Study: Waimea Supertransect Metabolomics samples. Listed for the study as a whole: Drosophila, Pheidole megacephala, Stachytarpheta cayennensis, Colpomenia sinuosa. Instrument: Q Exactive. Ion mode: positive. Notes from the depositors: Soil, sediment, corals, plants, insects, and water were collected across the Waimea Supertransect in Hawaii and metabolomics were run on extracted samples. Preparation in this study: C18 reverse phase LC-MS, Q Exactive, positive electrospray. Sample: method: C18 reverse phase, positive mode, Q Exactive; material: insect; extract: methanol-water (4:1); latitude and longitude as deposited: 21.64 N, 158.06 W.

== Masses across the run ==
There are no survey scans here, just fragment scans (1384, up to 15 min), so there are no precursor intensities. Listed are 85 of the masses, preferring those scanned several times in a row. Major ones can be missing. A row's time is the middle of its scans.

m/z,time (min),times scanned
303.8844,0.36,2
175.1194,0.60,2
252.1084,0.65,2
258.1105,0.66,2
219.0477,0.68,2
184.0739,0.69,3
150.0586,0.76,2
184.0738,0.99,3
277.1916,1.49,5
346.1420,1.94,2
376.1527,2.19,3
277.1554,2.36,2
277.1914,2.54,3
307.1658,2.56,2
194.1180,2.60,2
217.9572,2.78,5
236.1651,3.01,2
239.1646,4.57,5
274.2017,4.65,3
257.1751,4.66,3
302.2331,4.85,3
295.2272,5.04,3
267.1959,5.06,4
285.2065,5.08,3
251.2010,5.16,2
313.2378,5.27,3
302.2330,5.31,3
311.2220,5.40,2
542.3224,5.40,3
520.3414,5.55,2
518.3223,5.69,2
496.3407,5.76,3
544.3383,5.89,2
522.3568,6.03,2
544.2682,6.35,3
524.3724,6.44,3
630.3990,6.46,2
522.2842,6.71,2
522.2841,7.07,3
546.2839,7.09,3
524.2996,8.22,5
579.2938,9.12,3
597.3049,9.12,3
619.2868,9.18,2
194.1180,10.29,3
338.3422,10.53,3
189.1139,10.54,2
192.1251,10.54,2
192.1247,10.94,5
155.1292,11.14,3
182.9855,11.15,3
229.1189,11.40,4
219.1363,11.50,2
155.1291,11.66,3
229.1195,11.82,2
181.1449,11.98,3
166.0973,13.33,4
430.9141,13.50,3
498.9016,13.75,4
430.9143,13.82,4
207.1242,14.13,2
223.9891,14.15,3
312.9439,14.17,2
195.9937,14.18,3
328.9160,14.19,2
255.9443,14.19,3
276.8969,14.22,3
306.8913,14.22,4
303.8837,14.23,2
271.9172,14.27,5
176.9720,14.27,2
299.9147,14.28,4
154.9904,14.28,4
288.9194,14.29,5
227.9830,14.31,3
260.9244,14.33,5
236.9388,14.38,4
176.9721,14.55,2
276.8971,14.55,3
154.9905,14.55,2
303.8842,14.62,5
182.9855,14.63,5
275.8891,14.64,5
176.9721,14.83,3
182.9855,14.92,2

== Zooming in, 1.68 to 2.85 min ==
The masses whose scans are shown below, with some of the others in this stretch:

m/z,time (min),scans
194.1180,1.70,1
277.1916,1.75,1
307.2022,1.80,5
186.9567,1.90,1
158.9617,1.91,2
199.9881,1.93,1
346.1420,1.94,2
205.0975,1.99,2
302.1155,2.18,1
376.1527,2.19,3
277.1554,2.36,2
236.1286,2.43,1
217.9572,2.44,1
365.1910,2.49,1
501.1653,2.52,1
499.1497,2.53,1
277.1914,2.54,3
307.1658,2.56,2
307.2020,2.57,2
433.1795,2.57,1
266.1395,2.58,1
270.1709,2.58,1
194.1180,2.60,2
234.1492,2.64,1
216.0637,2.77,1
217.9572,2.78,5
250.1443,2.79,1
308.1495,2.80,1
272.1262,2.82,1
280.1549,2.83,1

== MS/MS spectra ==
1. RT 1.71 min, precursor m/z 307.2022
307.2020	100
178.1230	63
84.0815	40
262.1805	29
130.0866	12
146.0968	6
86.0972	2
Best ion formula, uncertain: C17H27N2O3+.
Annotated peaks: 84.0815 = C5H10N+ | 130.0866 = C6H12NO2+ (C11H15NO lost) | 146.0968 = C10H12N+ (C7H15NO3 lost) | 178.1230 = C11H16NO+ (C6H11NO2 lost) | 262.1805 = C16H24NO2+ (CH3NO lost) | 307.2020 = precursor

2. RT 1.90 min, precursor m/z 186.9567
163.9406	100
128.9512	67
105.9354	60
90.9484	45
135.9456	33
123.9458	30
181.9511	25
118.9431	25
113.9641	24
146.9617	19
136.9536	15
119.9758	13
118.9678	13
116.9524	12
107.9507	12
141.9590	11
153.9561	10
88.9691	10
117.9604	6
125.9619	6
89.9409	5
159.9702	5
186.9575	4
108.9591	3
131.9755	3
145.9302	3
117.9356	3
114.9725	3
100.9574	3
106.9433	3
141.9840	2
Reads as inorganic or metal-containing ion.

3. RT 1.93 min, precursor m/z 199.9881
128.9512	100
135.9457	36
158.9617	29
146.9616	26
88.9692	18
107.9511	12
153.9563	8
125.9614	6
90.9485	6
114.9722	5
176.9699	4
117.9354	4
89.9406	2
Reads as inorganic or metal-containing ion.

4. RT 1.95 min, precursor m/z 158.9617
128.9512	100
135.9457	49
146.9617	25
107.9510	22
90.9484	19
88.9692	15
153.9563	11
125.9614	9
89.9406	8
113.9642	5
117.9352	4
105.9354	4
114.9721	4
Reads as salt cluster ion.

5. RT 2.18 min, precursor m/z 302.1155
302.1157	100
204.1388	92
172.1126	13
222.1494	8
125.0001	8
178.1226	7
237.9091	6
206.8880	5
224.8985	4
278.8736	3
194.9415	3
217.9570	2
Precursor loses H3PO4 to 204.1388. Fragments with one fitting formula: 172.1126 C12H14N+.

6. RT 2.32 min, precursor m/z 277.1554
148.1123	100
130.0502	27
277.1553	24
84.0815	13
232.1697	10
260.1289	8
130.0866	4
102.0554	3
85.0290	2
C15H21N2O3+; most likely C15H20N2O3 as [M+H]+. No structure assigned. Likely class: Carboxylic acids and derivatives.
Annotated peaks: 84.0815 = C5H10N+ (C10H11NO3 lost) | 130.0502 = C5H8NO3+ (C10H13N lost) | 130.0866 = C6H12NO2+ (C9H9NO lost) | 148.1123 = C10H14N+ (C5H7NO3 lost) | 260.1289 = C15H18NO3+ (NH3 lost) | 277.1553 = precursor
Chance of each structure for C15H20N2O3 [M+H]+: NC(CCC(=O)Nc1cccc2c1CCCC2)C(=O)O (in silico): 0.13 | NC(CCC(=O)Nc1ccc2c(c1)CCCC2)C(=O)O (in silico): 0.04 | something else: 0.83

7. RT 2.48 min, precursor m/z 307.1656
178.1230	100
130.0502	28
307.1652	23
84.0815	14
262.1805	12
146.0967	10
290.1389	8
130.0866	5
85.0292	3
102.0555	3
C16H23N2O4+; most likely C16H22N2O4 as [M+H]+. No structure assigned. Likely class: Carboxylic acids and derivatives.
Annotated peaks: 84.0815 = C5H10N+ | 130.0502 = C5H8NO3+ (C11H15NO lost) | 130.0866 = C6H12NO2+ (C10H11NO2 lost) | 146.0967 = C10H12N+ (C6H11NO4 lost) | 178.1230 = C11H16NO+ (C5H7NO3 lost) | 290.1389 = C16H20NO4+ (NH3 lost) | 307.1652 = precursor

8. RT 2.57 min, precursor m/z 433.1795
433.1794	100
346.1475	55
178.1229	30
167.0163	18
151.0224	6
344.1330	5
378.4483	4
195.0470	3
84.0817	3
Tentative formulas, best first: C22H29N2O5S+, score 0.69. If right, neutral C22H28N2O5S, [M+H]+. Assuming C22H29N2O5S+: fragments: 346.1475 C19H24NO3S+, 344.1330 C19H22NO3S+, 178.1229 C11H16NO+, 167.0163 C8H7O2S+, 151.0224 C8H7OS+, 84.0817 C5H10N+.

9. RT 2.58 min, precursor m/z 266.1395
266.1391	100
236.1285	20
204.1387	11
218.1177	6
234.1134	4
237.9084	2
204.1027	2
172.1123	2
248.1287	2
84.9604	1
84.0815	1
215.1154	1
Best ion formula, uncertain: C14H20NO4+.
Annotated peaks: 172.1123 = C12H14N+ (C2H6O4 lost) | 204.1027 = C12H14NO2+ (C2H6O2 lost) | 204.1387 = C13H18NO+ (CH2O3 lost) | 218.1177 = C13H16NO2+ (CH4O2 lost) | 234.1134 = C13H16NO3+ (CH4O lost) | 236.1285 = C13H18NO3+ (CH2O lost) | 248.1287 = C14H18NO3+ (H2O lost) | 266.1391 = precursor

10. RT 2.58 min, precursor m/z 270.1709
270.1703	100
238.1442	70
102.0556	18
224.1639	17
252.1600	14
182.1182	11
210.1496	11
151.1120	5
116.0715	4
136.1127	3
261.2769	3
Composition C14H24NO4+; not identified further.
Annotated peaks: 102.0556 = C4H8NO2+ (C10H16O2 lost) | 116.0715 = C5H10NO2+ (C9H14O2 lost) | 136.1127 = C9H14N+ (C5H10O4 lost) | 151.1120 = C10H15O+ (C4H9NO3 lost) | 182.1182 = C10H16NO2+ (C4H8O2 lost) | 210.1496 = C12H20NO2+ (C2H4O2 lost) | 238.1442 = C13H20NO3+ (CH4O lost) | 252.1600 = C14H22NO3+ (H2O lost) | 270.1703 = precursor
Chance of each structure for C14H23NO4 [M+H]+: CCCCCC=CC=CCNC(CC(=O)O)C(=O)O: 0.24 | CC(C)=CCCC(C)=CCNC(CC(=O)O)C(=O)O: 0.08 | something else: 0.68

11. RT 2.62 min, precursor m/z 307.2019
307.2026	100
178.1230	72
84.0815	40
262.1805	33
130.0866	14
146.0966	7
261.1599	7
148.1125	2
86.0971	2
Best ion formula, uncertain: C17H27N2O3+.
Annotated peaks: 84.0815 = C5H10N+ | 130.0866 = C6H12NO2+ (C11H15NO lost) | 146.0966 = C10H12N+ (C7H15NO3 lost) | 178.1230 = C11H16NO+ (C6H11NO2 lost) | 261.1599 = C15H21N2O2+ (C2H6O lost) | 262.1805 = C16H24NO2+ (CH3NO lost) | 307.2026 = precursor

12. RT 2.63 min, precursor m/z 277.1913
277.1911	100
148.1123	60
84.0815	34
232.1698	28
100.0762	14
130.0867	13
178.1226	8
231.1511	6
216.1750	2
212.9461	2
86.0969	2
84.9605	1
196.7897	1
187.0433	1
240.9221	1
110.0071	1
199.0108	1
Composition C16H25N2O2+; not identified further.
Annotated peaks: 84.0815 = C5H10N+ (C11H15NO2 lost) | 100.0762 = C5H10NO+ (C11H15NO lost) | 130.0867 = C6H12NO2+ (C10H13N lost) | 148.1123 = C10H14N+ (C6H11NO2 lost) | 178.1226 = C11H16NO+ (C5H9NO lost) | 231.1511 = C14H19N2O+ (C2H6O lost) | 232.1698 = C15H22NO+ (CH3NO lost) | 277.1911 = precursor

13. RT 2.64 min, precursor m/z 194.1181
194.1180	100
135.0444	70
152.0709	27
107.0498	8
Composition C11H16NO2+; not identified further.
Annotated peaks: 107.0498 = C7H7O+ (C4H9NO lost) | 135.0444 = C8H7O2+ (C3H9N lost) | 152.0709 = C8H10NO2+ (C3H6 lost) | 194.1180 = precursor

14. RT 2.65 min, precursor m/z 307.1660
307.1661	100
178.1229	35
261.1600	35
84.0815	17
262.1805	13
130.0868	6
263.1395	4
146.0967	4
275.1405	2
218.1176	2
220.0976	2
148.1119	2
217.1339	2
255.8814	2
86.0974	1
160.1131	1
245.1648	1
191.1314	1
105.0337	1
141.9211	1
C16H23N2O4+; most likely C16H22N2O4 as [M+H]+. No structure assigned.
Annotated peaks: 84.0815 = C5H10N+ | 130.0868 = C6H12NO2+ (C10H11NO2 lost) | 146.0967 = C10H12N+ (C6H11NO4 lost) | 148.1119 = C10H14N+ (C6H9NO4 lost) | 178.1229 = C11H16NO+ (C5H7NO3 lost) | 217.1339 = C13H17N2O+ (C3H6O3 lost) | 218.1176 = C13H16NO2+ (C3H7NO2 lost) | 220.0976 = C12H14NO3+ (C4H9NO lost) | 261.1600 = C15H21N2O2+ (CH2O2 lost) | 263.1395 = C14H19N2O3+ (C2H4O lost) | 275.1405 = C15H19N2O3+ (CH4O lost) | 307.1661 = precursor

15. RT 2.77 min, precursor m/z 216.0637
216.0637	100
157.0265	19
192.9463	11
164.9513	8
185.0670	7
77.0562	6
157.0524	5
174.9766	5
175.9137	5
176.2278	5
Composition C10H11NNaO3+; not identified further. Another ion of the same compound would help confirm this.

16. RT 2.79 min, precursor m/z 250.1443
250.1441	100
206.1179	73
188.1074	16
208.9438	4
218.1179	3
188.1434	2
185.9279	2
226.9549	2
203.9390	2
Composition C14H20NO3+; not identified further.
Annotated peaks: 188.1074 = C12H14NO+ (C2H6O2 lost) | 206.1179 = C12H16NO2+ (C2H4O lost) | 250.1441 = precursor

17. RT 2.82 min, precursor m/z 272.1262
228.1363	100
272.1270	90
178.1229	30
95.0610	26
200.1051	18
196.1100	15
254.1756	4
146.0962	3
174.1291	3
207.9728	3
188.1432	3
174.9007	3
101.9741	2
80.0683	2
Best ion formula, uncertain: C14H19NNaO3+.
Annotated peaks: 178.1229 = C11H16NO+ (C3H3NaO2 lost) | 196.1100 = C12H15NNa+ (C2H4O3 lost) | 200.1051 = C11H15NNaO+ (C3H4O2 lost) | 228.1363 = C13H19NNaO+ (CO2 lost) | 272.1270 = precursor

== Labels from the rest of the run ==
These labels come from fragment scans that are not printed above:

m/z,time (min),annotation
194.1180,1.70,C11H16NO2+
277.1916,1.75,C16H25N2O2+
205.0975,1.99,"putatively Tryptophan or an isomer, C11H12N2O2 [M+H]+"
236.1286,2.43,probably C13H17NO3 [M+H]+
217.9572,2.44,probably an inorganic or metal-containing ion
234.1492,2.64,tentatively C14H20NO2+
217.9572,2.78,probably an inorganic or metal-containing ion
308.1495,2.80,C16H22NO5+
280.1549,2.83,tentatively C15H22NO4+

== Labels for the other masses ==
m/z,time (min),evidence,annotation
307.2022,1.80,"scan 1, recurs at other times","tentatively C17H27N2O3+ (perhaps background, or a peak's tail)"
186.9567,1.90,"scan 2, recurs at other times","probably an inorganic or metal-containing ion (perhaps background, or a peak's tail)"
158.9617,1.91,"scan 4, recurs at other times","probably a salt cluster ion (perhaps background, or a peak's tail)"
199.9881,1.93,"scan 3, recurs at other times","probably an inorganic or metal-containing ion (perhaps background, or a peak's tail)"
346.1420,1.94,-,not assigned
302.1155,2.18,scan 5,not assigned
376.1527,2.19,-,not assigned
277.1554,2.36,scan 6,probably C15H20N2O3 [M+H]+
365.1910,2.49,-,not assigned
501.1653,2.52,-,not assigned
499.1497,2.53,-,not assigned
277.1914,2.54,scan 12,C16H25N2O2+
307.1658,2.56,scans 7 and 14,probably C16H22N2O4 [M+H]+
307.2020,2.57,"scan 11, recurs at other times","tentatively C17H27N2O3+ (perhaps background, or a peak's tail)"
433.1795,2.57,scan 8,not assigned
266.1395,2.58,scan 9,tentatively C14H20NO4+
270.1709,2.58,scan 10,C14H24NO4+
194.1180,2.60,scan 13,C11H16NO2+
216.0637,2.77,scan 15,probably C10H11NNaO3+
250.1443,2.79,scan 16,C14H20NO3+
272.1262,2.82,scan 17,tentatively C14H19NNaO3+